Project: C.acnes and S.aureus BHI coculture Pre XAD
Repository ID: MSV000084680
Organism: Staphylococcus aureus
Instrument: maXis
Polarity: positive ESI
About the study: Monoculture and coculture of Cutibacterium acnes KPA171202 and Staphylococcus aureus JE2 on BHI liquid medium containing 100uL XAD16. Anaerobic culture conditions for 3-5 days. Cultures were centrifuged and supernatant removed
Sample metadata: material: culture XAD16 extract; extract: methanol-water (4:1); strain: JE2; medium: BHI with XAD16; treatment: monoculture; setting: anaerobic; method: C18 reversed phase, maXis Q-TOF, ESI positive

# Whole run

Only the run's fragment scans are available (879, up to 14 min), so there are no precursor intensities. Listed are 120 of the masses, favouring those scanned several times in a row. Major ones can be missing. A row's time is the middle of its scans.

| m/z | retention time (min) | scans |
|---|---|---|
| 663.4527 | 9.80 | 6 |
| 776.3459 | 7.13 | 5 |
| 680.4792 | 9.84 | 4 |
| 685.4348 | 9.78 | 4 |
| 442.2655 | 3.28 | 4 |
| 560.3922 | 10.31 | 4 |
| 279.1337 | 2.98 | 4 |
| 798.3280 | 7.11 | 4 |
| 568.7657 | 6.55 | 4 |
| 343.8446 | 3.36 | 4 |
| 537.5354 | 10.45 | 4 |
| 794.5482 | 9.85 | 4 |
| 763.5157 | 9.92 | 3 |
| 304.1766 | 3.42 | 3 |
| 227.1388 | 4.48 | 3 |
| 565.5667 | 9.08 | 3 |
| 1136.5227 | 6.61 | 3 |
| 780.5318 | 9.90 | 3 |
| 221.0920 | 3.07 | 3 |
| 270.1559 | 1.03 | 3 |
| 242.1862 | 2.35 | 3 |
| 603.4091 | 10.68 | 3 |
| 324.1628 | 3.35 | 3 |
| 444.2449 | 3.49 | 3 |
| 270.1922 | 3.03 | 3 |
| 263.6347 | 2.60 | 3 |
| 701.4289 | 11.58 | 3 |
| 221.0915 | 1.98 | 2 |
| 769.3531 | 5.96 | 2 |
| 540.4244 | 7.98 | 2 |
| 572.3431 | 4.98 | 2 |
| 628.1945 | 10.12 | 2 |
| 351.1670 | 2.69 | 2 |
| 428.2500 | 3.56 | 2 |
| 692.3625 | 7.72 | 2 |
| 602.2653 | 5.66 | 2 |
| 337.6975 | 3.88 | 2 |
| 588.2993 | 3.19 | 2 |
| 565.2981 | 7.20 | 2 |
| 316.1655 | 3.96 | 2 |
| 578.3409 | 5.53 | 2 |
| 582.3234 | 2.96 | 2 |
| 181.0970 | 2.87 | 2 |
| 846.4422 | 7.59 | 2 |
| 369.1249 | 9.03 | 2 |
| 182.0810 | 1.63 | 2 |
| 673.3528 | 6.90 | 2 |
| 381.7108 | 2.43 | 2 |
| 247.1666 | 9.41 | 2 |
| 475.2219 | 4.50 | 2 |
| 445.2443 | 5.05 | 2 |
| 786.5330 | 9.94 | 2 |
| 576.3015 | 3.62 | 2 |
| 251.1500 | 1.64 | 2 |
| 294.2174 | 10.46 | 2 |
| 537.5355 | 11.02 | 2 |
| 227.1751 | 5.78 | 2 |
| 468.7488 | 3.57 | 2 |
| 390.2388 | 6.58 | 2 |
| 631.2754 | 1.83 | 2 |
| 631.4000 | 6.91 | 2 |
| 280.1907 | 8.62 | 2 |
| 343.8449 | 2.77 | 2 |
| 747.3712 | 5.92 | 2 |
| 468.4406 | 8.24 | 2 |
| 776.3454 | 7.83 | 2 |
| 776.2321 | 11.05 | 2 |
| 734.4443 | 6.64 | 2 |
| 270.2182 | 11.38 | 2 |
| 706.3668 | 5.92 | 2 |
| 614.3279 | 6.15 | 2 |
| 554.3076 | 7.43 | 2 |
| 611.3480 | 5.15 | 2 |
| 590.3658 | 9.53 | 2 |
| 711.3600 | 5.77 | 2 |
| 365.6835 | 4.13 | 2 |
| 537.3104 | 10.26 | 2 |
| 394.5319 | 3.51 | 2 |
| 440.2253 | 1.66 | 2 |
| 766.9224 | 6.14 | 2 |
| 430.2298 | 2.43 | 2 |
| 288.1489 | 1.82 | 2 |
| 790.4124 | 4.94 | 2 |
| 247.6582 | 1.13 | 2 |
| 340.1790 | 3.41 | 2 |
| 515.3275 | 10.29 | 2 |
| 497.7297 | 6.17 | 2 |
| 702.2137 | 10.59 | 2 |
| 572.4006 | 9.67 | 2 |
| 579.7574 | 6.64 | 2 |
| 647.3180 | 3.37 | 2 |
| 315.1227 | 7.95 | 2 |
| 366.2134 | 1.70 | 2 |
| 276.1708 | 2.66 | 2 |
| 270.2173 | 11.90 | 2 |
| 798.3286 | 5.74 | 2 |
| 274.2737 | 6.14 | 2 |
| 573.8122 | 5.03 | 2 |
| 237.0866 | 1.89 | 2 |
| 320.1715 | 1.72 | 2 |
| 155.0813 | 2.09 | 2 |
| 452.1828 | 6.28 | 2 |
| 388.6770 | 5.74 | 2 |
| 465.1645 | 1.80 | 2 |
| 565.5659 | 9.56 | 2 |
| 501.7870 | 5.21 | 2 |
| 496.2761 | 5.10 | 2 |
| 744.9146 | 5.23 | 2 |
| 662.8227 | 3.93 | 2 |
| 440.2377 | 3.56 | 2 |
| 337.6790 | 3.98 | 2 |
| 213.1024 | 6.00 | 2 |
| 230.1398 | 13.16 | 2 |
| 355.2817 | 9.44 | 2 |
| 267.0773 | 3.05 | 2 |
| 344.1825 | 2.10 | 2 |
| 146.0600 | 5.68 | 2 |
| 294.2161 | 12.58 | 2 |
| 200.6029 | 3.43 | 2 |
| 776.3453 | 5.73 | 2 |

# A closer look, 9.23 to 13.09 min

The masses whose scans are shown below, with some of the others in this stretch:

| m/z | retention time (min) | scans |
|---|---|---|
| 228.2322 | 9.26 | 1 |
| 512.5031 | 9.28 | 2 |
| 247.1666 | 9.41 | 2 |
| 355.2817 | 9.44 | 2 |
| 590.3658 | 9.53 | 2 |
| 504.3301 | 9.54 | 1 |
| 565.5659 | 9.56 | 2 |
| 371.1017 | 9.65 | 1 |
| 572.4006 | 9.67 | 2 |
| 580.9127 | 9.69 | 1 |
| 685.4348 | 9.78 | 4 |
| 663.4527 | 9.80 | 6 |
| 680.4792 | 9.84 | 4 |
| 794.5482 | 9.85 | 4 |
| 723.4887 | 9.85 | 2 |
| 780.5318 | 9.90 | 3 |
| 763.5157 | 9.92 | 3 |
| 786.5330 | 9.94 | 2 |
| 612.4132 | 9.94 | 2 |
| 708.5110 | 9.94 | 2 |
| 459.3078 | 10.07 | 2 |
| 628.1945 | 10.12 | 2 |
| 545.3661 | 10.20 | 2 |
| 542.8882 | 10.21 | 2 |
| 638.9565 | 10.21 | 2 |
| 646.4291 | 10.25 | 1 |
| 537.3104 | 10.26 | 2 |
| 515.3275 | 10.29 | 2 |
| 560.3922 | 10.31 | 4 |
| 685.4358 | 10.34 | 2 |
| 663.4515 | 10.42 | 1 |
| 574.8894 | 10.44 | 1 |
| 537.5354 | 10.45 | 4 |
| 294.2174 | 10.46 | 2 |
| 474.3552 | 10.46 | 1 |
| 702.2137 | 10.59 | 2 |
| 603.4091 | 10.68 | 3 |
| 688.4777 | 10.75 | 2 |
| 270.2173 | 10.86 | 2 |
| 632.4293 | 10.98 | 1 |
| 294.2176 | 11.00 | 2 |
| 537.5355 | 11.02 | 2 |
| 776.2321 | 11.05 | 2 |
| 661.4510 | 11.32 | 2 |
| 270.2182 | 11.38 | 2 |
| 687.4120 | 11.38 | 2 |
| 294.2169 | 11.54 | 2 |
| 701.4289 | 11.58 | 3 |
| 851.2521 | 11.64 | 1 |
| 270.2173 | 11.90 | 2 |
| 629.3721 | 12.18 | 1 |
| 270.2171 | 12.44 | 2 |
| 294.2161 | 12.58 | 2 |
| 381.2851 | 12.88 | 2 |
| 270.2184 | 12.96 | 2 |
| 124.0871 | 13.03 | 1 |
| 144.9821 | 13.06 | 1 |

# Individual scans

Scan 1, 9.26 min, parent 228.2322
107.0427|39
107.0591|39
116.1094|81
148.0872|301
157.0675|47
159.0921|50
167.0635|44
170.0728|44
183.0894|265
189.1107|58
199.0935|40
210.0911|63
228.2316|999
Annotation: Not annotated.

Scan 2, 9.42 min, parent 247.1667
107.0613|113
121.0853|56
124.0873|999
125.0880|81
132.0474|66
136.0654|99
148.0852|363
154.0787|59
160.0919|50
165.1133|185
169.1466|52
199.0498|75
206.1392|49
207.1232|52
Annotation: Composition C12H19N6+; not identified further. This scan alone may not settle the call.
Peak formulas, by exact mass: m/z 107.0613 C6H7N2+; m/z 124.0873 C6H10N3+; m/z 165.1133 C8H13N4+; m/z 206.1392 C10H16N5+

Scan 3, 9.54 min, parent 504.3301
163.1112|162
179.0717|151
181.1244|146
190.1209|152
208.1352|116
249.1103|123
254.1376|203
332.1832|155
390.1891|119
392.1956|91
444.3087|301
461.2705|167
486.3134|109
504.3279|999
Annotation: Best ion formula, uncertain: C27H47NNaO6+. This scan alone may not settle the call.

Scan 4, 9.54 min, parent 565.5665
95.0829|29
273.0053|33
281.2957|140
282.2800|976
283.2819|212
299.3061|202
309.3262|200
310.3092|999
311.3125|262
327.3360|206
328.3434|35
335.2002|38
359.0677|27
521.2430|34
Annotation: [M+H]+ of C36H72N2O2; probably N-[2-(hexadecanoylamino)ethyl]octadecanamide, CCCCCCCCCCCCCCCCCC(=O)NCCNC(=O)CCCCCCCCCCCCCCC or a near isomer. Likely class: Fatty Acyls.
Peak formulas, by exact mass: m/z 281.2957 C18H37N2+; m/z 282.2800 C18H36NO+; m/z 299.3061 C18H39N2O+; m/z 309.3262 C20H41N2+; m/z 310.3092 C20H40NO+; m/z 327.3360 C20H43N2O+

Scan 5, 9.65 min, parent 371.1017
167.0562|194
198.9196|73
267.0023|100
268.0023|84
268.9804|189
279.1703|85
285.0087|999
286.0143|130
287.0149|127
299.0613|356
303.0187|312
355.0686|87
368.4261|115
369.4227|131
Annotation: Reads as siloxane background ion.

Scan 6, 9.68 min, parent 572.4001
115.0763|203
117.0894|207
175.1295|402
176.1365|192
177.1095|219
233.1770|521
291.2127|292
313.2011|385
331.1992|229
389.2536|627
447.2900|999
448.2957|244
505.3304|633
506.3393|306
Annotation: Best ion formula, uncertain: C27H58NO11+. This spectrum alone may not be enough to confirm it. Much of the strong signal is not assigned to this ion.

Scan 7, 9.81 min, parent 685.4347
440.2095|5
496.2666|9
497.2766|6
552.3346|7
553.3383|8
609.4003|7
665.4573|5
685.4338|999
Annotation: Best ion formula, uncertain: C42H63NaO4P+. Another ion of the same compound would help confirm this.

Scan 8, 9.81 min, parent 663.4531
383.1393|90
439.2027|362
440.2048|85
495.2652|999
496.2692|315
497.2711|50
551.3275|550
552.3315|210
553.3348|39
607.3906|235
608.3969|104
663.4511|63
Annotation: Tris(2,4-di-tert-butylphenyl)phosphate, C42H63O4P, [M+H]+, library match (level 2). SMILES CC(C)(C)c1ccc(OP(=O)(Oc2ccc(C(C)(C)C)cc2C(C)(C)C)Oc2ccc(C(C)(C)C)cc2C(C)(C)C)c(C(C)(C)C)c1.
Peak formulas, by exact mass: m/z 383.1393 C22H24O4P+; m/z 439.2027 C26H32O4P+; m/z 495.2652 C30H40O4P+; m/z 551.3275 C34H48O4P+; m/z 607.3906 C38H56O4P+; m/z 663.4511 C42H64O4P+ precursor

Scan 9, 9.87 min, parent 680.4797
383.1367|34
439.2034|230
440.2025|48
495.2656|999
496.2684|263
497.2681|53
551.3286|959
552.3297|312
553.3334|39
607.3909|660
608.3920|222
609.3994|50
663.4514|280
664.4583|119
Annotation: Comes out with scan 8, and together they fit one molecule, C42H63O4P, as [M+H]+ there and [M+NH4]+ here. Likely Tris(2,4-di-tert-butylphenyl)phosphate, CC(C)(C)c1ccc(OP(=O)(Oc2ccc(C(C)(C)C)cc2C(C)(C)C)Oc2ccc(C(C)(C)C)cc2C(C)(C)C)c(C(C)(C)C)c1 (C42H63O4P, [M+NH4]+).
Candidates for C42H63O4P [M+NH4]+, with the chance of each: Tris(2,4-di-tert-butylphenyl)phosphate, CC(C)(C)c1ccc(OP(=O)(Oc2ccc(C(C)(C)C)cc2C(C)(C)C)Oc2ccc(C(C)(C)C)cc2C(C)(C)C)c(C(C)(C)C)c1 (80%); none of these (20%)
Peak formulas, by exact mass: m/z 439.2034 C26H32O4P+; m/z 495.2656 C30H40O4P+; m/z 551.3286 C34H48O4P+; m/z 607.3909 C38H56O4P+; m/z 663.4514 C42H64O4P+

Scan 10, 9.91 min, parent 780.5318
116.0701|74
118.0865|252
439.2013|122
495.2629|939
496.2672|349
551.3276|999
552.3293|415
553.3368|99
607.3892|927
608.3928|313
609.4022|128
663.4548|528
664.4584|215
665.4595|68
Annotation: Fragments with one fitting formula: 118.0865 C5H12NO2+, 116.0701 C5H10NO2+.

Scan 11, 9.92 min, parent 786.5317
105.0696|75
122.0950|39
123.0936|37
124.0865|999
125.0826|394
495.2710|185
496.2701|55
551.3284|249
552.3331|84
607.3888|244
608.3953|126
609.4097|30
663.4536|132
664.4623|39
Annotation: Fragments with one fitting formula: 124.0865 C6H10N3+, 105.0696 C8H9+.

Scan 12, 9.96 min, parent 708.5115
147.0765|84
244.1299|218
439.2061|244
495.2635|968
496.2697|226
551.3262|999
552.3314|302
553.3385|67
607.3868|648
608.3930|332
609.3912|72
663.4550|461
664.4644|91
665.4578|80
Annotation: Neutral losses: C2H7N to 663.4550. Fragments with one fitting formula: 147.0765 C5H11N2O3+.

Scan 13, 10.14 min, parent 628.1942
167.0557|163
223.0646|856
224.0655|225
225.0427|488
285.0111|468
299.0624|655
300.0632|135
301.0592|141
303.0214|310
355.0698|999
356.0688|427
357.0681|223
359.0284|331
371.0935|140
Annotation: Reads as siloxane background ion.

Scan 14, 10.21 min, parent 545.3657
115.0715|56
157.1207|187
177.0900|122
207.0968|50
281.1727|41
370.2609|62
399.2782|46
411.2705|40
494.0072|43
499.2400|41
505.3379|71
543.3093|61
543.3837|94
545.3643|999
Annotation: Best ion formula, uncertain: C27H54NaO9+. Another ion of the same compound would help confirm this.

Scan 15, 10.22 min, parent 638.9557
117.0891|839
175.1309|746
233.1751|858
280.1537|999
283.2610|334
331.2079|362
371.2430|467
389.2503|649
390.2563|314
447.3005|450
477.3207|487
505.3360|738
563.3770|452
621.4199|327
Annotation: No annotation.

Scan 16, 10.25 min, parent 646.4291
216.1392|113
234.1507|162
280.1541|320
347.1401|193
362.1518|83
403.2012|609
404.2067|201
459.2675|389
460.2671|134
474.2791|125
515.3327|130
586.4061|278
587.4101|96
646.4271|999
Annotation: Best ion formula, uncertain: C35H61NNaO8+. This scan alone may not settle the call.

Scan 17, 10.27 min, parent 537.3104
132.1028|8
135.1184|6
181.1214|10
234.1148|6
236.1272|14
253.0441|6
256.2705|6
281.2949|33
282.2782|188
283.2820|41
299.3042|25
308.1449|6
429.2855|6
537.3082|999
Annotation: Best ion formula, uncertain: C31H47NaO4P+. Another ion of the same compound would help confirm this.

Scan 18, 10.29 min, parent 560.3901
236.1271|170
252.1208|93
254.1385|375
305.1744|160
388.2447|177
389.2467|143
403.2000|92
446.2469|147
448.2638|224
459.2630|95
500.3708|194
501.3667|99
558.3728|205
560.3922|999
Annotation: C31H55NNaO6+; most likely C31H55NO6 as [M+Na]+. No structure assigned.

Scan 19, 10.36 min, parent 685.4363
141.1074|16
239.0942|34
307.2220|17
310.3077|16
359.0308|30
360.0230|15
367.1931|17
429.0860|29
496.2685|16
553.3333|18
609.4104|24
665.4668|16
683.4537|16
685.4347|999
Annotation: Best ion formula, uncertain: C42H63NaO4P+. Another ion of the same compound would help confirm this.

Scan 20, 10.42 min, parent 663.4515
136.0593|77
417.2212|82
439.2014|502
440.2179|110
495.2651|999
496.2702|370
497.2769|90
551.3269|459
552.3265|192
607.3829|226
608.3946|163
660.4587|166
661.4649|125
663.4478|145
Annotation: Likely Tris(2,4-di-tert-butylphenyl)phosphate, CC(C)(C)c1ccc(OP(=O)(Oc2ccc(C(C)(C)C)cc2C(C)(C)C)Oc2ccc(C(C)(C)C)cc2C(C)(C)C)c(C(C)(C)C)c1 (C42H63O4P, [M+H]+).

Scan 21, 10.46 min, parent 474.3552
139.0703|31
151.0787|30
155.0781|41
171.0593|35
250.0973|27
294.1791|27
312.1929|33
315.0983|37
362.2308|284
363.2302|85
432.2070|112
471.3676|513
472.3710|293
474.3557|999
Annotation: Best ion formula, uncertain: C29H48NO4+. This scan alone may not settle the call.

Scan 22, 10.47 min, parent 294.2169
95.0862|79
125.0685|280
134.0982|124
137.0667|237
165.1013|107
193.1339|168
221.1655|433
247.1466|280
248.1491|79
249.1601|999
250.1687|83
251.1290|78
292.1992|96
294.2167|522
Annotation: Neutral losses: C2H7N to 249.1601. Ranked ion formulas (unconfirmed): C16H28N3O2+, score 0.08.

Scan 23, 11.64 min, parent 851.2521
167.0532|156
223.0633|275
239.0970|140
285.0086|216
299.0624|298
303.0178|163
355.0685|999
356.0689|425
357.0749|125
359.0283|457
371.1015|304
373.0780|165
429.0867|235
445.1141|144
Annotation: Reads as siloxane background ion.

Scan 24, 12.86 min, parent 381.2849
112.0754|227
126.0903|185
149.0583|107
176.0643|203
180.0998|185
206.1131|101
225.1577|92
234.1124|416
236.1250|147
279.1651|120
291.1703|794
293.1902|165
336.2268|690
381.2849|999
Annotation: Neutral losses: C2H7N to 336.2268.

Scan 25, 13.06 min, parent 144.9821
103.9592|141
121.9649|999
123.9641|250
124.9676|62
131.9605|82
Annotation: Reads as inorganic or metal-containing ion.

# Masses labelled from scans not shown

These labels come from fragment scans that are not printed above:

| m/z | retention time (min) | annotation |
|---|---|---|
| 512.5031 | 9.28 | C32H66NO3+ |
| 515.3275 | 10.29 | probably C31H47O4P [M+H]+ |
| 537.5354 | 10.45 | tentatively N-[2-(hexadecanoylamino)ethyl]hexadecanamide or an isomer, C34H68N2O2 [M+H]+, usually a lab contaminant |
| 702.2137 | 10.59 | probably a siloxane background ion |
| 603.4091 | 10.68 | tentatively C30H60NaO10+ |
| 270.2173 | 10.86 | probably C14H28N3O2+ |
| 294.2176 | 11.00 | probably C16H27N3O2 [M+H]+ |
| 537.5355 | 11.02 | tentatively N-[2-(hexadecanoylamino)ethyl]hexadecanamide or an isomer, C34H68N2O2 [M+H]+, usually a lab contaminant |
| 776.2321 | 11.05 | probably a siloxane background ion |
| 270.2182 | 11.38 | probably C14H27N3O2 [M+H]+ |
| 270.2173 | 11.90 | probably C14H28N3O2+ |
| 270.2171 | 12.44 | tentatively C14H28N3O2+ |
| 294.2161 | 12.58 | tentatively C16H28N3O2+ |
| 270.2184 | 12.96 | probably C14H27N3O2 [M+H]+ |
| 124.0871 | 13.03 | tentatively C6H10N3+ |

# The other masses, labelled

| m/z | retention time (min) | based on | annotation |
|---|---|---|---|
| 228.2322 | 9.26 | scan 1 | unassigned |
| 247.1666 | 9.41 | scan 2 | probably C12H19N6+ |
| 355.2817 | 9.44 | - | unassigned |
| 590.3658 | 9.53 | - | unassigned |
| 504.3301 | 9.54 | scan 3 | tentatively C27H47NNaO6+ |
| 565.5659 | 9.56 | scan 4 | likely N-[2-(hexadecanoylamino)ethyl]octadecanamide or an isomer, C36H72N2O2 [M+H]+, usually a lab contaminant |
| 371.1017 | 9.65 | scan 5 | probably a siloxane background ion |
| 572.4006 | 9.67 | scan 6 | tentatively C27H58NO11+ (the spectrum may be mixed) |
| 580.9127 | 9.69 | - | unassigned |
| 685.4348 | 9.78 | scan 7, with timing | probably [M+Na]+ of the molecule that gives 663.4527 (putatively Tris(2,4-di-tert-butylphenyl)phosphate), usually a lab contaminant |
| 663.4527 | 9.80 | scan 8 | putatively Tris(2,4-di-tert-butylphenyl)phosphate, C42H63O4P [M+H]+, usually a lab contaminant |
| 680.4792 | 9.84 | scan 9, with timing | probably [M+NH4]+ of the molecule that gives 663.4527 (putatively Tris(2,4-di-tert-butylphenyl)phosphate), usually a lab contaminant |
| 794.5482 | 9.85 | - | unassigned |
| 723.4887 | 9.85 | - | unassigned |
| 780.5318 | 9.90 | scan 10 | unassigned |
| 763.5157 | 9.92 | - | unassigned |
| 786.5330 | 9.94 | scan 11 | unassigned |
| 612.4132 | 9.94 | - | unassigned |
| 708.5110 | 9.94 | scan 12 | unassigned |
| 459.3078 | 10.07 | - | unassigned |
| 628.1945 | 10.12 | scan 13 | probably a siloxane background ion |
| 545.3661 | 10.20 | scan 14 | tentatively C27H54NaO9+ |
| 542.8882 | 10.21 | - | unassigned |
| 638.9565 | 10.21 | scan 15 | unassigned |
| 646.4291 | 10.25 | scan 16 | tentatively C35H61NNaO8+ |
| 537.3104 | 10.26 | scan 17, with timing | probably [M+Na]+ of the molecule that gives 515.3275 (C31H47O4P) |
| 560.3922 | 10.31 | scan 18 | probably C31H55NO6 [M+Na]+ |
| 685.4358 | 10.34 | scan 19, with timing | probably [M+Na]+ of the molecule that gives 663.4515 (likely Tris(2,4-di-tert-butylphenyl)phosphate), usually a lab contaminant |
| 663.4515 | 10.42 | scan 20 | likely Tris(2,4-di-tert-butylphenyl)phosphate, C42H63O4P [M+H]+, usually a lab contaminant |
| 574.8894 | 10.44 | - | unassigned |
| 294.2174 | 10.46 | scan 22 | unassigned |
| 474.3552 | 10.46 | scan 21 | tentatively C29H48NO4+ |
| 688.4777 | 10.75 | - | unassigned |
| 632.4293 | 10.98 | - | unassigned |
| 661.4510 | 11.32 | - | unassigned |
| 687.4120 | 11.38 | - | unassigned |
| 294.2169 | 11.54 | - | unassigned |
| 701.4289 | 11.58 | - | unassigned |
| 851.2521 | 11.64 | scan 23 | probably a siloxane background ion |
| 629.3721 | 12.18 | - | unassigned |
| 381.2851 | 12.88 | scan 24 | unassigned |
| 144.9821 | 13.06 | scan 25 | probably an inorganic or metal-containing ion |

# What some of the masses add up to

- At 9.80 min, 3 masses probably come from one molecule, putatively Tris(2,4-di-tert-butylphenyl)phosphate (C42H63O4P), usually a lab contaminant: 663.4527 [M+H]+, 685.4348 [M+Na]+ and 680.4792 [M+NH4]+.
- At 10.29 min, 2 masses probably come from one molecule, C31H47O4P: 515.3275 [M+H]+ and 537.3104 [M+Na]+.
- At 10.42 min, 2 masses probably come from one molecule, likely Tris(2,4-di-tert-butylphenyl)phosphate (C42H63O4P), usually a lab contaminant: 663.4515 [M+H]+ and 685.4358 [M+Na]+.